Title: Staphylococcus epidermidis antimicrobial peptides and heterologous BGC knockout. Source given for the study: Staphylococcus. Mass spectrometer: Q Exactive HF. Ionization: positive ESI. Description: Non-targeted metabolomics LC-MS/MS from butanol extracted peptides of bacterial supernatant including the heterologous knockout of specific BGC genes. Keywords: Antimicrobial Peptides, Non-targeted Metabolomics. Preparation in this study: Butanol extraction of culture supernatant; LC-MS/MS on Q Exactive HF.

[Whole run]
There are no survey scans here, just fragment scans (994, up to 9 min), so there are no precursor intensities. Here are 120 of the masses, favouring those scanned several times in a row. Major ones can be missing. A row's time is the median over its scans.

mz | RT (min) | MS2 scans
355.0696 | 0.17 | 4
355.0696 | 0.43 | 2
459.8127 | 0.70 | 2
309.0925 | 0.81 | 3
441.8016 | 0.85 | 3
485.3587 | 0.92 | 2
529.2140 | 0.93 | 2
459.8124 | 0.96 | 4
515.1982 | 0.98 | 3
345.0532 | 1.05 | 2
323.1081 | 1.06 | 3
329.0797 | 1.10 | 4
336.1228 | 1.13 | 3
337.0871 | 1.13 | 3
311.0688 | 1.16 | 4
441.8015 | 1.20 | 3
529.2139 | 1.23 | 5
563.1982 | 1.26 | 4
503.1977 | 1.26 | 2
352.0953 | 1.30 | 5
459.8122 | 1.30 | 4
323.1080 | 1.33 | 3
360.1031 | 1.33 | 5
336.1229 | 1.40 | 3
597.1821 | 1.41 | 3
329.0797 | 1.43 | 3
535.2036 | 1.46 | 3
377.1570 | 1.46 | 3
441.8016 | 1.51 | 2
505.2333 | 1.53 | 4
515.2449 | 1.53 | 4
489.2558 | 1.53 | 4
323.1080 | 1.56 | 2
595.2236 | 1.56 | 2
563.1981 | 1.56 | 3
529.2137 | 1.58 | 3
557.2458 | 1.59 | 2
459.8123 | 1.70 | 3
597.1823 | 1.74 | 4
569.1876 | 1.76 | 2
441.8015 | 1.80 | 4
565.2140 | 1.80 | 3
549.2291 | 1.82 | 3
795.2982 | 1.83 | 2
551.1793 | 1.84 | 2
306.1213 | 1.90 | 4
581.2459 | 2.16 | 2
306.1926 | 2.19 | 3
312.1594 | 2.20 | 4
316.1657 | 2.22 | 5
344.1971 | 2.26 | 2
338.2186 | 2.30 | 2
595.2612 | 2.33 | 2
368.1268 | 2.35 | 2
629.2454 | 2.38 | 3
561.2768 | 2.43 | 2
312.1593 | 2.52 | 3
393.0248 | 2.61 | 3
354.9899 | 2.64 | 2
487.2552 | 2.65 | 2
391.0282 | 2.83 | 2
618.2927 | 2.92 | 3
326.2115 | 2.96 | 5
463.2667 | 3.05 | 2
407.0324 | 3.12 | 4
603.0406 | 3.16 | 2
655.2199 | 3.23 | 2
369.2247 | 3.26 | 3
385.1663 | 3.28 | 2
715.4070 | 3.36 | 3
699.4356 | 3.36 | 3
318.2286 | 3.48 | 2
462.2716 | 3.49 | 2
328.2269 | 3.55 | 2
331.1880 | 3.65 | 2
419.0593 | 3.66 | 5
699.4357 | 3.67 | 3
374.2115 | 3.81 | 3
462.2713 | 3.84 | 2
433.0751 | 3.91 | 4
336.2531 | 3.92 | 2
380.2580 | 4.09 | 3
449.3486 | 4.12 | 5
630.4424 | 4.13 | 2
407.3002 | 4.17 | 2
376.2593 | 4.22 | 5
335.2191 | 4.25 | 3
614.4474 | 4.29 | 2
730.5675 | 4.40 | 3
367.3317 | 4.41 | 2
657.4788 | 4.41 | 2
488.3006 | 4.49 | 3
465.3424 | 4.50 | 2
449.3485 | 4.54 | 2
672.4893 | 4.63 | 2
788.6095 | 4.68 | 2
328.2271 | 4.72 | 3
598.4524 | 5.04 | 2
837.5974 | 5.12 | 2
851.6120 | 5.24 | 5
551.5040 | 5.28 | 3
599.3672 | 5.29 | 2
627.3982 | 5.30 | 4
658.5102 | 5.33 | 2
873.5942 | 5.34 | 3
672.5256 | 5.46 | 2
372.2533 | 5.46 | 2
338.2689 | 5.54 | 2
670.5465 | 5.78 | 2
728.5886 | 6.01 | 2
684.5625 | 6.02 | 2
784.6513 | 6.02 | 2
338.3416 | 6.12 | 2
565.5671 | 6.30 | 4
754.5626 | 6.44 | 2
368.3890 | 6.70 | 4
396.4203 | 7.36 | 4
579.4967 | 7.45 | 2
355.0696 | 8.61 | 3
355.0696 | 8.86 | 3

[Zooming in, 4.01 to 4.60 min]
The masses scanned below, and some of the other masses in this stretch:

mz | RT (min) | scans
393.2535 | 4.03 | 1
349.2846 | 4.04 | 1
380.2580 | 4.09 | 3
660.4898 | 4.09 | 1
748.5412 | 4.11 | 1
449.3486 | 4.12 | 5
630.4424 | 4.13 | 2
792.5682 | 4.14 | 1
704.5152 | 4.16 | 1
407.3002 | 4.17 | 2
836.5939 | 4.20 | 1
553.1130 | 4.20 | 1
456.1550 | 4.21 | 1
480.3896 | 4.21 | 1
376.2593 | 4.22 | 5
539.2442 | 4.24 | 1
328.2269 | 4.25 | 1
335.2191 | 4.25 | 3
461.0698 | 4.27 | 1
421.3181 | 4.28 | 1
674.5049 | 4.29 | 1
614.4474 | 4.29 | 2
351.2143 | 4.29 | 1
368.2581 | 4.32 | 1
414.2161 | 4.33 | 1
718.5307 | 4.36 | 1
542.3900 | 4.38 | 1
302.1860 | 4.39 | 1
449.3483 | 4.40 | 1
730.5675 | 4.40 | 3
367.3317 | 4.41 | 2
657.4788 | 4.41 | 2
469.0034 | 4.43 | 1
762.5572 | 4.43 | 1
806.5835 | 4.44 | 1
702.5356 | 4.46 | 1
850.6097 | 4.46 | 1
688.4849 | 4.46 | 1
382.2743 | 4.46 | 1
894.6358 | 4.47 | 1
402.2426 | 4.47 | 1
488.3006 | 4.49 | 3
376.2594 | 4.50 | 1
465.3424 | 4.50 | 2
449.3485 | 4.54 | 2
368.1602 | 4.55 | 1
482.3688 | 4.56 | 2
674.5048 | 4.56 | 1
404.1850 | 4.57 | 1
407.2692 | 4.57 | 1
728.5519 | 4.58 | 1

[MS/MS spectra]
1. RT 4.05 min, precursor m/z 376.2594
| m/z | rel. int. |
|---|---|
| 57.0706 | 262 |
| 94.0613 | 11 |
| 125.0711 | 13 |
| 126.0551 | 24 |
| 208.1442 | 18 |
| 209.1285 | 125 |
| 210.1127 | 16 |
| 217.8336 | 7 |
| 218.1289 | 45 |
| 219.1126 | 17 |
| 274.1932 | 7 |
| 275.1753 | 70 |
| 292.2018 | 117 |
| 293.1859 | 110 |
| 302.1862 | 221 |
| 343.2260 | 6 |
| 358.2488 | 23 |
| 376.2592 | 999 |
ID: [M+H]+ of C21H33N3O3, probably CC(C)(C)C(=O)Nc1cc(NC(=O)C(C)(C)C)cc(NC(=O)C(C)(C)C)c1. Likely class: Benzene and substituted derivatives.
Peak formulas, by exact mass: 57.0706: C4H9+ from *C(C)(C)C; 125.0711: C6H9N2O+; 126.0551: C6H8NO2+; 208.1442: C11H18N3O+; 209.1285: C11H17N2O2+; 210.1127: C11H16NO3+; 218.1289: C12H16N3O+; 219.1126: C12H15N2O2+; 275.1753: C16H23N2O2+ from *c1cc(NC(=O)C(C)(C)C)cc(NC(=O)C(C)(C)C)c1; 292.2018: C16H26N3O2+ from *Nc1cc(NC(=O)C(C)(C)C)cc(NC(=O)C(C)(C)C)c1; 293.1859: C16H25N2O3+ loss of C5H9N; 302.1862: C17H24N3O2+ loss of C4H10O; 358.2488: C21H32N3O2+ loss of H2O; 376.2592: precursor
Structure candidates for C21H33N3O3 [M+H]+, most likely first: CC(C)(C)C(=O)Nc1cc(NC(=O)C(C)(C)C)cc(NC(=O)C(C)(C)C)c1, p=75%; none of these, p=25%

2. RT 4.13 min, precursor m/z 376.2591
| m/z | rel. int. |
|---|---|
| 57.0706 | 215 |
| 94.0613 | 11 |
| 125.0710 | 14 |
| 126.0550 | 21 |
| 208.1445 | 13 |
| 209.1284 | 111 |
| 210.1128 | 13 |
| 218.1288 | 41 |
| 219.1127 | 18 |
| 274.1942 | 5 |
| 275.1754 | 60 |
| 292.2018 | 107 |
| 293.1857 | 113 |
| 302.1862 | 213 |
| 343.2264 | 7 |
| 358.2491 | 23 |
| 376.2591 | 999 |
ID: [M+H]+ of C21H33N3O3, probably CC(C)(C)C(=O)Nc1cc(NC(=O)C(C)(C)C)cc(NC(=O)C(C)(C)C)c1. Likely class: Benzene and substituted derivatives.
Peak formulas, by exact mass: 57.0706: C4H9+ from *C(C)(C)C; 125.0710: C6H9N2O+; 126.0550: C6H8NO2+; 208.1445: C11H18N3O+; 209.1284: C11H17N2O2+; 210.1128: C11H16NO3+; 218.1288: C12H16N3O+; 219.1127: C12H15N2O2+; 275.1754: C16H23N2O2+ from *c1cc(NC(=O)C(C)(C)C)cc(NC(=O)C(C)(C)C)c1; 292.2018: C16H26N3O2+ from *Nc1cc(NC(=O)C(C)(C)C)cc(NC(=O)C(C)(C)C)c1; 302.1862: C17H24N3O2+ loss of C4H10O; 358.2491: C21H32N3O2+ loss of H2O; 376.2591: precursor
Structure candidates for C21H33N3O3 [M+H]+, most likely first: CC(C)(C)C(=O)Nc1cc(NC(=O)C(C)(C)C)cc(NC(=O)C(C)(C)C)c1, p=75%; none of these, p=25%

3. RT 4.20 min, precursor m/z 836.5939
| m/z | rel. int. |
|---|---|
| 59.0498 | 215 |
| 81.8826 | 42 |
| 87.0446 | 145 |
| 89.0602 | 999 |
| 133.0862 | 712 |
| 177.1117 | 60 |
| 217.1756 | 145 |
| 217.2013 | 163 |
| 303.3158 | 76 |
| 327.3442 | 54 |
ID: Tentative composition C40H86NO16+.
Peak formulas, by exact mass: 59.0498: C3H7O+; 87.0446: C4H7O2+; 89.0602: C4H9O2+; 133.0862: C6H13O3+; 177.1117: C8H17O4+
Structure candidates for C40H82O16 [M+NH4]+, most likely first: CCCCCCCCCCOCCOCCOCCOCCOCCOCCOCCOCCOCCOCCOCCOCCOCCOCCOCCO, p=39%; none of these, p=61%

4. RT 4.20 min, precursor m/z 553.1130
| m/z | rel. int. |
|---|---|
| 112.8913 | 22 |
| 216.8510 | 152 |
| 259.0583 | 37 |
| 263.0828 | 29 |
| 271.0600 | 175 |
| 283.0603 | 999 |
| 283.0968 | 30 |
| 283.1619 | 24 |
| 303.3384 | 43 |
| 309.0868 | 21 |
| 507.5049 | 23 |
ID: C31H21O10+; most likely C31H20O10 as [M+H]+. No structure assigned. This scan alone may not settle the call.
Peak formulas, by exact mass: 271.0600: C15H11O5+; 283.0603: C16H11O5+

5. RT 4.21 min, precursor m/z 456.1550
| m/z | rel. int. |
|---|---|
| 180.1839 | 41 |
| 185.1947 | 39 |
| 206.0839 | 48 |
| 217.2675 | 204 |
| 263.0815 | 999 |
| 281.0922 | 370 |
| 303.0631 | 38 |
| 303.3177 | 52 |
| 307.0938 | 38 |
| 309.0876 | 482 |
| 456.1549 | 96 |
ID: C26H22N3O5+; most likely C26H21N3O5 as [M+H]+. No structure assigned.
Peak formulas, by exact mass: 263.0815: C16H11N2O2+; 281.0922: C16H13N2O3+; 309.0876: C17H13N2O4+; 456.1549: precursor
Structure candidates for C26H21N3O5 [M+H]+, most likely first: O=C(NC(Cc1ccccc1)C(=O)O)c1cc2c([nH]c3ccccc32)c(-c2ccc(CO)o2)n1 (in silico), p=21%; none of these, p=79%

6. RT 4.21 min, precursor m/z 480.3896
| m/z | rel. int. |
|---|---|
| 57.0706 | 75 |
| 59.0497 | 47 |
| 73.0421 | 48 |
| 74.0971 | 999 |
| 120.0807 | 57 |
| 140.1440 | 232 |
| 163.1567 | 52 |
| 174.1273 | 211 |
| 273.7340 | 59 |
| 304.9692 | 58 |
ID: Formula candidates: C25H54NO7+ 0.67. Under C25H54NO7+: fragment formulas: 174.1273 C12H16N+, 59.0497 C3H7O+, 57.0706 C4H9+. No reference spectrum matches.

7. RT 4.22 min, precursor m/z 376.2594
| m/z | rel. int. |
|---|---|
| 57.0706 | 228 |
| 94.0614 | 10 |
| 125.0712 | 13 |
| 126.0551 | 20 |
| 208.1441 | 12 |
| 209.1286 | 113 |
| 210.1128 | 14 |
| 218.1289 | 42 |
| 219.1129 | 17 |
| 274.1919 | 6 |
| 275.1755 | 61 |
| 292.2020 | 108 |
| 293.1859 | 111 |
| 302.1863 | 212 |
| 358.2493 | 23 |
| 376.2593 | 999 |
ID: [M+H]+ of C21H33N3O3, probably CC(C)(C)C(=O)Nc1cc(NC(=O)C(C)(C)C)cc(NC(=O)C(C)(C)C)c1. Likely class: Benzene and substituted derivatives.
Peak formulas, by exact mass: 57.0706: C4H9+ from *C(C)(C)C; 125.0712: C6H9N2O+; 126.0551: C6H8NO2+; 208.1441: C11H18N3O+; 209.1286: C11H17N2O2+; 210.1128: C11H16NO3+; 218.1289: C12H16N3O+; 219.1129: C12H15N2O2+; 275.1755: C16H23N2O2+ from *c1cc(NC(=O)C(C)(C)C)cc(NC(=O)C(C)(C)C)c1; 292.2020: C16H26N3O2+ from *Nc1cc(NC(=O)C(C)(C)C)cc(NC(=O)C(C)(C)C)c1; 293.1859: C16H25N2O3+ loss of C5H9N; 302.1863: C17H24N3O2+ loss of C4H10O; 358.2493: C21H32N3O2+ loss of H2O; 376.2593: precursor
Structure candidates for C21H33N3O3 [M+H]+, most likely first: CC(C)(C)C(=O)Nc1cc(NC(=O)C(C)(C)C)cc(NC(=O)C(C)(C)C)c1, p=75%; none of these, p=25%

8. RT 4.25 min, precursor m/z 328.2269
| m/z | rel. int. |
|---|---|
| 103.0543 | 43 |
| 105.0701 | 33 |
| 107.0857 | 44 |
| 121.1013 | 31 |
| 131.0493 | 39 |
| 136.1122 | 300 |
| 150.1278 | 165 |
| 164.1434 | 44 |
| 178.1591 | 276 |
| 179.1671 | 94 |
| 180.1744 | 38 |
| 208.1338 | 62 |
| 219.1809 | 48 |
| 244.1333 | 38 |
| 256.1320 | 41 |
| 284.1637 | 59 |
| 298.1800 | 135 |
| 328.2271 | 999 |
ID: C21H30NO2+; most likely C21H29NO2 as [M+H]+. No structure assigned.
Peak formulas, by exact mass: 103.0543: C8H7+; 105.0701: C8H9+; 107.0857: C8H11+; 121.1013: C9H13+; 131.0493: C9H7O+; 136.1122: C9H14N+; 150.1278: C10H16N+; 164.1434: C11H18N+; 178.1591: C12H20N+; 180.1744: C12H22N+; 208.1338: C12H18NO2+; 244.1333: C15H18NO2+ loss of C6H12; 298.1800: C19H24NO2+ loss of C2H6; 328.2271: precursor

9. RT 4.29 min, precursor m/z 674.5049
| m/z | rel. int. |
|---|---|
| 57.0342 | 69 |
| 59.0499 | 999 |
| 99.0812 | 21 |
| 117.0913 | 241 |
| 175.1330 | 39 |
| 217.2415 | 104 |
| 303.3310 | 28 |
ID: [M+NH4]+ of C33H68O12, probably PPG (11), CC(O)COC(C)COC(C)COC(C)COC(C)COC(C)COC(C)COC(C)COC(C)COC(C)COC(C)CO. Likely class: Organooxygen compounds.
Peak formulas, by exact mass: 57.0342: C3H5O+; 59.0499: C3H7O+; 117.0913: C6H13O2+
Structure candidates for C33H68O12 [M+NH4]+, most likely first: PPG (11), CC(O)COC(C)COC(C)COC(C)COC(C)COC(C)COC(C)COC(C)COC(C)COC(C)COC(C)CO, p=85%; none of these, p=15%

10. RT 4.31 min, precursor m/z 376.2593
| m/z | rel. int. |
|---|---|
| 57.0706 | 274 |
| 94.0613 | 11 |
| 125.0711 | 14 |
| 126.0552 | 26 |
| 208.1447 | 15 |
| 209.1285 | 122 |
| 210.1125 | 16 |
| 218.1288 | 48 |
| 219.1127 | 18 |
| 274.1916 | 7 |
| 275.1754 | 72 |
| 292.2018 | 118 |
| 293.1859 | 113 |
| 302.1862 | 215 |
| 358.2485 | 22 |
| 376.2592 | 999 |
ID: [M+H]+ of C21H33N3O3, probably CC(C)(C)C(=O)Nc1cc(NC(=O)C(C)(C)C)cc(NC(=O)C(C)(C)C)c1. Likely class: Benzene and substituted derivatives.
Peak formulas, by exact mass: 57.0706: C4H9+ from *C(C)(C)C; 125.0711: C6H9N2O+; 126.0552: C6H8NO2+; 208.1447: C11H18N3O+; 209.1285: C11H17N2O2+; 210.1125: C11H16NO3+; 218.1288: C12H16N3O+; 219.1127: C12H15N2O2+; 275.1754: C16H23N2O2+ from *c1cc(NC(=O)C(C)(C)C)cc(NC(=O)C(C)(C)C)c1; 292.2018: C16H26N3O2+ from *Nc1cc(NC(=O)C(C)(C)C)cc(NC(=O)C(C)(C)C)c1; 293.1859: C16H25N2O3+ loss of C5H9N; 302.1862: C17H24N3O2+ loss of C4H10O; 376.2592: precursor
Structure candidates for C21H33N3O3 [M+H]+, most likely first: CC(C)(C)C(=O)Nc1cc(NC(=O)C(C)(C)C)cc(NC(=O)C(C)(C)C)c1, p=75%; none of these, p=25%

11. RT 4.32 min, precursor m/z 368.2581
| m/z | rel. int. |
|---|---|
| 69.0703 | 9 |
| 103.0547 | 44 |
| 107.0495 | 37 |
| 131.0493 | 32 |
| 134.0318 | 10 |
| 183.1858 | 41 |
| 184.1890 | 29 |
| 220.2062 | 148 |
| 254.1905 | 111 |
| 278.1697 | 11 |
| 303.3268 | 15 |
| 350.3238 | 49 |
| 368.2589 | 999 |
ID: Tentative composition C24H34NO2+.
Peak formulas, by exact mass: 69.0703: C5H9+; 103.0547: C8H7+; 107.0495: C7H7O+; 131.0493: C9H7O+; 220.2062: C15H26N+; 254.1905: C18H24N+; 368.2589: precursor

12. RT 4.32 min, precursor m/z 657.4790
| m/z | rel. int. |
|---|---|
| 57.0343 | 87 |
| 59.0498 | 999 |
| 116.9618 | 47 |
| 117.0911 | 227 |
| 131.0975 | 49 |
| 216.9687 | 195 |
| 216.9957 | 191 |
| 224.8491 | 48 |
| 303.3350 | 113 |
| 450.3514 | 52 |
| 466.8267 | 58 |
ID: [M+H]+ of C33H68O12, probably PPG (11), CC(O)COC(C)COC(C)COC(C)COC(C)COC(C)COC(C)COC(C)COC(C)COC(C)COC(C)CO. Likely class: Organooxygen compounds. This scan alone may not settle the call.
Peak formulas, by exact mass: 57.0343: C3H5O+; 59.0498: C3H7O+; 117.0911: C6H13O2+
Structure candidates for C33H68O12 [M+H]+, most likely first: PPG (11), CC(O)COC(C)COC(C)COC(C)COC(C)COC(C)COC(C)COC(C)COC(C)COC(C)COC(C)CO, p=90%; none of these, p=10%

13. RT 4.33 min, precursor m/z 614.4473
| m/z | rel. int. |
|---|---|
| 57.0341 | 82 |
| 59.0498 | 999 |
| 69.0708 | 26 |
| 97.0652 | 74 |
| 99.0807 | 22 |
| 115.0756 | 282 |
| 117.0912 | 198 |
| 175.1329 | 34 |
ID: C30H64NO11+; most likely C30H60O11 as [M+NH4]+. No structure assigned. Likely class: Organooxygen compounds.
Peak formulas, by exact mass: 57.0341: C3H5O+; 59.0498: C3H7O+; 97.0652: C6H9O+; 115.0756: C6H11O2+; 117.0912: C6H13O2+
Structure candidates for C30H60O11 [M+NH4]+, most likely first: CC(O)COC(C)COC(C)COC(C)COC(C)COC(C)COC(C)COC(C)COC(C)COCC1CO1 (in silico), p=16%; CC(CO)OCC(C)OCC(C)OCC(C)OCC(C)OCC(C)OCC(C)OCC(C)OCC(C)OCC1CO1 (in silico), p=6%; none of these, p=78%

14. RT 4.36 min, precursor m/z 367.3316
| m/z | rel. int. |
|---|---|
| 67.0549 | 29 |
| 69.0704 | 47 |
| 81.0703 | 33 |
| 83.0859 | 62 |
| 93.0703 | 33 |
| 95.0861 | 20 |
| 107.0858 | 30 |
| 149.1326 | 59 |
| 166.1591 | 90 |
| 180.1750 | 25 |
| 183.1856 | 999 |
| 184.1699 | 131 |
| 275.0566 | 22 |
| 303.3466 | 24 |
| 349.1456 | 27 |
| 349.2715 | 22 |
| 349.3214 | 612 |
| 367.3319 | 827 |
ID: Composition C22H43N2O2+; not identified further.
Peak formulas, by exact mass: 69.0704: C5H9+; 83.0859: C6H11+; 149.1326: C11H17+; 166.1591: C11H20N+; 183.1856: C11H23N2+; 184.1699: C11H22NO+; 349.3214: C22H41N2O+ loss of H2O; 367.3319: precursor

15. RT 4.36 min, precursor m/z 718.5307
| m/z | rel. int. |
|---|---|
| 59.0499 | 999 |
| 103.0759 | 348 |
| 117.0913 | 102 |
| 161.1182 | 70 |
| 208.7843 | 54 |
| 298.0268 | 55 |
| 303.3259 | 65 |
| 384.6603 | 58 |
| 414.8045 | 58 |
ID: C35H76NO13+; most likely C35H72O13 as [M+NH4]+. No structure assigned. Likely class: Organooxygen compounds.
Peak formulas, by exact mass: 59.0499: C3H7O+; 103.0759: C5H11O2+; 117.0913: C6H13O2+; 161.1182: C8H17O3+

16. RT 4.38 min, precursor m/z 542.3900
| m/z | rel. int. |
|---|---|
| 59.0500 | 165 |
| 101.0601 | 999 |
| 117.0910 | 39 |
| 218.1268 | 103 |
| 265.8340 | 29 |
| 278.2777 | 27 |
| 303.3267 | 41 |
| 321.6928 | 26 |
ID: C26H56NO10+; most likely C26H52O10 as [M+NH4]+. No structure assigned. Likely class: Carboxylic acids and derivatives.
Peak formulas, by exact mass: 59.0500: C3H7O+; 101.0601: C5H9O2+
Structure candidates for C26H52O10 [M+NH4]+, most likely first: CC(=O)OCC(C)OCC(C)OCC(C)OCC(C)OCC(C)OCC(C)OCC(C)OCC(C)O (in silico), p=15%; CC(=O)OCCCOCCCOCCCOCCCOCCCOCCCOCCCOCCCO, p=9%; CC(=O)OC(C)COC(C)COC(C)COC(C)COC(C)COC(C)COC(C)COC(C)CO (in silico), p=3%; none of these, p=73%

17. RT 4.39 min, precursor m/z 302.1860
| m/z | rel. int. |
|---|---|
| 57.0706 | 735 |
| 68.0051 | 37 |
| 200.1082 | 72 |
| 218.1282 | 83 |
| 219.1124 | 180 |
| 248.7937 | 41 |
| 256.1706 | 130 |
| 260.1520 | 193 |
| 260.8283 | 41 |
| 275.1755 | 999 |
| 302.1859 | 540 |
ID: C17H24N3O2+; most likely C17H23N3O2 as [M+H]+. No structure assigned.
Peak formulas, by exact mass: 57.0706: C4H9+; 200.1082: C13H14NO+; 260.1520: C15H20N2O2+•; 275.1755: C16H23N2O2+ loss of HCN; 302.1859: precursor

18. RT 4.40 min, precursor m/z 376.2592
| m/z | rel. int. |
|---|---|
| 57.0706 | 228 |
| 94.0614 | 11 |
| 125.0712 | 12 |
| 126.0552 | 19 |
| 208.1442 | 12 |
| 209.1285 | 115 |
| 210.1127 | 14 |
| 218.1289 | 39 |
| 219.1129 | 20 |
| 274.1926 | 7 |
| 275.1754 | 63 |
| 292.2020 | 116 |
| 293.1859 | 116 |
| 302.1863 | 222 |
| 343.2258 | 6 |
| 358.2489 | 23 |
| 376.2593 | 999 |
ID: [M+H]+ of C21H33N3O3, probably CC(C)(C)C(=O)Nc1cc(NC(=O)C(C)(C)C)cc(NC(=O)C(C)(C)C)c1. Likely class: Benzene and substituted derivatives.
Peak formulas, by exact mass: 57.0706: C4H9+ from *C(C)(C)C; 125.0712: C6H9N2O+; 126.0552: C6H8NO2+; 208.1442: C11H18N3O+; 209.1285: C11H17N2O2+; 210.1127: C11H16NO3+; 218.1289: C12H16N3O+; 219.1129: C12H15N2O2+; 275.1754: C16H23N2O2+ from *c1cc(NC(=O)C(C)(C)C)cc(NC(=O)C(C)(C)C)c1; 292.2020: C16H26N3O2+ from *Nc1cc(NC(=O)C(C)(C)C)cc(NC(=O)C(C)(C)C)c1; 293.1859: C16H25N2O3+ loss of C5H9N; 302.1863: C17H24N3O2+ loss of C4H10O; 358.2489: C21H32N3O2+ loss of H2O; 376.2593: precursor
Structure candidates for C21H33N3O3 [M+H]+, most likely first: CC(C)(C)C(=O)Nc1cc(NC(=O)C(C)(C)C)cc(NC(=O)C(C)(C)C)c1, p=75%; none of these, p=25%

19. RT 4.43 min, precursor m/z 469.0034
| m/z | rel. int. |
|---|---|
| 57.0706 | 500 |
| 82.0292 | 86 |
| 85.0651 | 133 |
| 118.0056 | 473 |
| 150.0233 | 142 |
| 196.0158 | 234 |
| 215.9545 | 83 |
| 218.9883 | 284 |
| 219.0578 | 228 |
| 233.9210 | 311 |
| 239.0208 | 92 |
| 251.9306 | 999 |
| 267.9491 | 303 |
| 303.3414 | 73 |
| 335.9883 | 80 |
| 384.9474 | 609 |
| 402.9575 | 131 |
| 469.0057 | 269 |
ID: Small ions: 85.0651 C5H9O+, 82.0292 C4H4NO+. No confident formula. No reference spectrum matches.

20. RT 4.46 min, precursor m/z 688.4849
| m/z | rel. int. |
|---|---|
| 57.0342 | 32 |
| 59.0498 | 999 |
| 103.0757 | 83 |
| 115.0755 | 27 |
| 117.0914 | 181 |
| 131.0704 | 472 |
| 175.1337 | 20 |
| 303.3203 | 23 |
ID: C33H70NO13+; most likely C33H66O13 as [M+NH4]+. No structure assigned. Likely class: Organooxygen compounds.
Peak formulas, by exact mass: 59.0498: C3H7O+; 103.0757: C5H11O2+; 117.0914: C6H13O2+; 131.0704: C6H11O3+
Structure candidates for C33H66O13 [M+NH4]+, most likely first: CC(O)COC(C)COC(C)COC(C)COC(C)COC(C)COC(C)COC(C)COC(C)COC(C)COC(C)C(=O)O (in silico), p=10%; CC(O)COC(C)COC(C)COC(C)COC(C)COC(C)COC(C)COC(C)COC(C)COC(C)COCCC(=O)O, p=8%; none of these, p=82%

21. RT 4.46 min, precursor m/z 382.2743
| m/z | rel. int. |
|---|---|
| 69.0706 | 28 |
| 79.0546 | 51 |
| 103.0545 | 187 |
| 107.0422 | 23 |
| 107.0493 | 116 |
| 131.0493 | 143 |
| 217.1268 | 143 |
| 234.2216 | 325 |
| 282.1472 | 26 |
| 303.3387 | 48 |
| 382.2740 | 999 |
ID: Composition C25H36NO2+; not identified further.
Peak formulas, by exact mass: 69.0706: C5H9+; 79.0546: C6H7+; 103.0545: C8H7+; 107.0493: C7H7O+; 131.0493: C9H7O+; 234.2216: C16H28N+; 382.2740: precursor

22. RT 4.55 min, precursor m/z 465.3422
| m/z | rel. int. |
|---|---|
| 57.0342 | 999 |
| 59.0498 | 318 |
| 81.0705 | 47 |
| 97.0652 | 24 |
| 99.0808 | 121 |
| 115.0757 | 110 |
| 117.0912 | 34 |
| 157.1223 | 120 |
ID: Composition C24H49O8+; not identified further. Likely class: Organooxygen compounds.
Peak formulas, by exact mass: 57.0342: C3H5O+; 59.0498: C3H7O+; 81.0705: C6H9+; 99.0808: C6H11O+; 115.0757: C6H11O2+; 157.1223: C9H17O2+

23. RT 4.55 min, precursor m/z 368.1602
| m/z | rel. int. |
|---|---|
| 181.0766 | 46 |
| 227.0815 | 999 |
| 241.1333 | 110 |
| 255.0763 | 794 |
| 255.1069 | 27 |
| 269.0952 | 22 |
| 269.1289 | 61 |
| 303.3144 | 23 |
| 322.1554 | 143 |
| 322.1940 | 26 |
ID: C20H22N3O4+; most likely C20H21N3O4 as [M+H]+. No structure assigned.
Peak formulas, by exact mass: 181.0766: C12H9N2+; 227.0815: C13H11N2O2+; 241.1333: C15H17N2O+; 255.0763: C14H11N2O3+; 269.1289: C16H17N2O2+ loss of C4H5NO2; 322.1554: C19H20N3O2+ loss of CH2O2
Structure candidates for C20H21N3O4 [M+H]+, most likely first: CC(=O)c1nc(C(=O)NC(CC(C)C)C(=O)O)cc2c1[nH]c1ccccc12 (in silico), p=9%; CCC(C)C(NC(=O)c1cc2c([nH]c3ccccc32)c(C(C)=O)n1)C(=O)O (in silico), p=3%; none of these, p=88%

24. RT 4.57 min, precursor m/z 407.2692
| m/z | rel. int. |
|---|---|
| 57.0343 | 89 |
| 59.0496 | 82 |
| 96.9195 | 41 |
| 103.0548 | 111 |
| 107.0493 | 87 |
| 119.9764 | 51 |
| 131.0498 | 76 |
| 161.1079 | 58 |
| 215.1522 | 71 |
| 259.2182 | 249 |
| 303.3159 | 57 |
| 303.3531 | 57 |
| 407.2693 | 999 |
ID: Tentative composition C26H35N2O2+.
Peak formulas, by exact mass: 57.0343: C3H5O+; 59.0496: C3H7O+; 103.0548: C8H7+; 107.0493: C7H7O+; 131.0498: C9H7O+; 161.1079: C10H13N2+; 259.2182: C17H27N2+; 407.2693: precursor

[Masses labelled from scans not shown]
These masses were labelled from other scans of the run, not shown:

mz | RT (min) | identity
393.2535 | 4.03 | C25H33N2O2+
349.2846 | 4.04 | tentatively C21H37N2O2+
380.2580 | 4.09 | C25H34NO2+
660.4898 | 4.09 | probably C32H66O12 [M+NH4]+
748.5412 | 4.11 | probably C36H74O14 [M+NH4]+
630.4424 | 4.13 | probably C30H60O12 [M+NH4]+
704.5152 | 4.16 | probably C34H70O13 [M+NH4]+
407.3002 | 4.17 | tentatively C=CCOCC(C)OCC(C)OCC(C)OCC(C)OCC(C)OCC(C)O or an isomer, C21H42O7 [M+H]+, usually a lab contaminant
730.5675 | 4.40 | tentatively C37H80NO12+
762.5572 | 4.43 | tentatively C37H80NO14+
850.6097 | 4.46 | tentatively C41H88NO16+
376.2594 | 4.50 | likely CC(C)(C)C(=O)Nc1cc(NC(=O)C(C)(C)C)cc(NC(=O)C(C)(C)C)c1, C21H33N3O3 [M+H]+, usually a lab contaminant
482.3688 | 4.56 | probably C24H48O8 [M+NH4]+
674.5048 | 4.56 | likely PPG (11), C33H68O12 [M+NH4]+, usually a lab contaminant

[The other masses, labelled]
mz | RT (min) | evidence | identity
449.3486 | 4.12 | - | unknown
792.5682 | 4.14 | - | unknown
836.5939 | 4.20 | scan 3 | tentatively C40H86NO16+
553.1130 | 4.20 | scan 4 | probably C31H20O10 [M+H]+
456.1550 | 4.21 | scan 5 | probably C26H21N3O5 [M+H]+
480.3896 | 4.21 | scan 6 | unknown
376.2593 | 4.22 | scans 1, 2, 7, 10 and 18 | likely CC(C)(C)C(=O)Nc1cc(NC(=O)C(C)(C)C)cc(NC(=O)C(C)(C)C)c1, C21H33N3O3 [M+H]+, usually a lab contaminant
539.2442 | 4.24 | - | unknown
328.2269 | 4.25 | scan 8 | probably C21H29NO2 [M+H]+
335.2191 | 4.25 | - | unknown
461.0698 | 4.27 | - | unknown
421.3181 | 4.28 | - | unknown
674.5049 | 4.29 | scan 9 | likely PPG (11), C33H68O12 [M+NH4]+, usually a lab contaminant
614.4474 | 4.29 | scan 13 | probably C30H60O11 [M+NH4]+
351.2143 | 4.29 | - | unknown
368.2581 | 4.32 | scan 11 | tentatively C24H34NO2+
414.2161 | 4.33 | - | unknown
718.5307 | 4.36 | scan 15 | probably C35H72O13 [M+NH4]+
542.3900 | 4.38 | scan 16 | probably C26H52O10 [M+NH4]+
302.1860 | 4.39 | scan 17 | probably C17H23N3O2 [M+H]+
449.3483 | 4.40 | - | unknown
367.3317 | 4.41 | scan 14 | C22H43N2O2+
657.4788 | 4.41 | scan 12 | likely PPG (11), C33H68O12 [M+H]+, usually a lab contaminant
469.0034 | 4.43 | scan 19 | unknown
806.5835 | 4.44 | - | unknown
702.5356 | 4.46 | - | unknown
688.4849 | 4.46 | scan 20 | probably C33H66O13 [M+NH4]+
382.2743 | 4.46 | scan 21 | C25H36NO2+
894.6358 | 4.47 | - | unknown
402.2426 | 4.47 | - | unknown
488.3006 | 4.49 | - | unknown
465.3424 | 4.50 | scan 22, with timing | probably [M+H]+ of the molecule that gives 482.3688 (C24H48O8)
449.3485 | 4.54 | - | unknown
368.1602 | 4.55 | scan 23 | probably C20H21N3O4 [M+H]+
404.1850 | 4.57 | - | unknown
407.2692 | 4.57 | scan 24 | tentatively C26H35N2O2+
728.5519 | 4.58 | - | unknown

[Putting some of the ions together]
- At 4.56 min, 2 masses probably come from one molecule, C24H48O8: 482.3688 [M+NH4]+ and 465.3424 [M+H]+.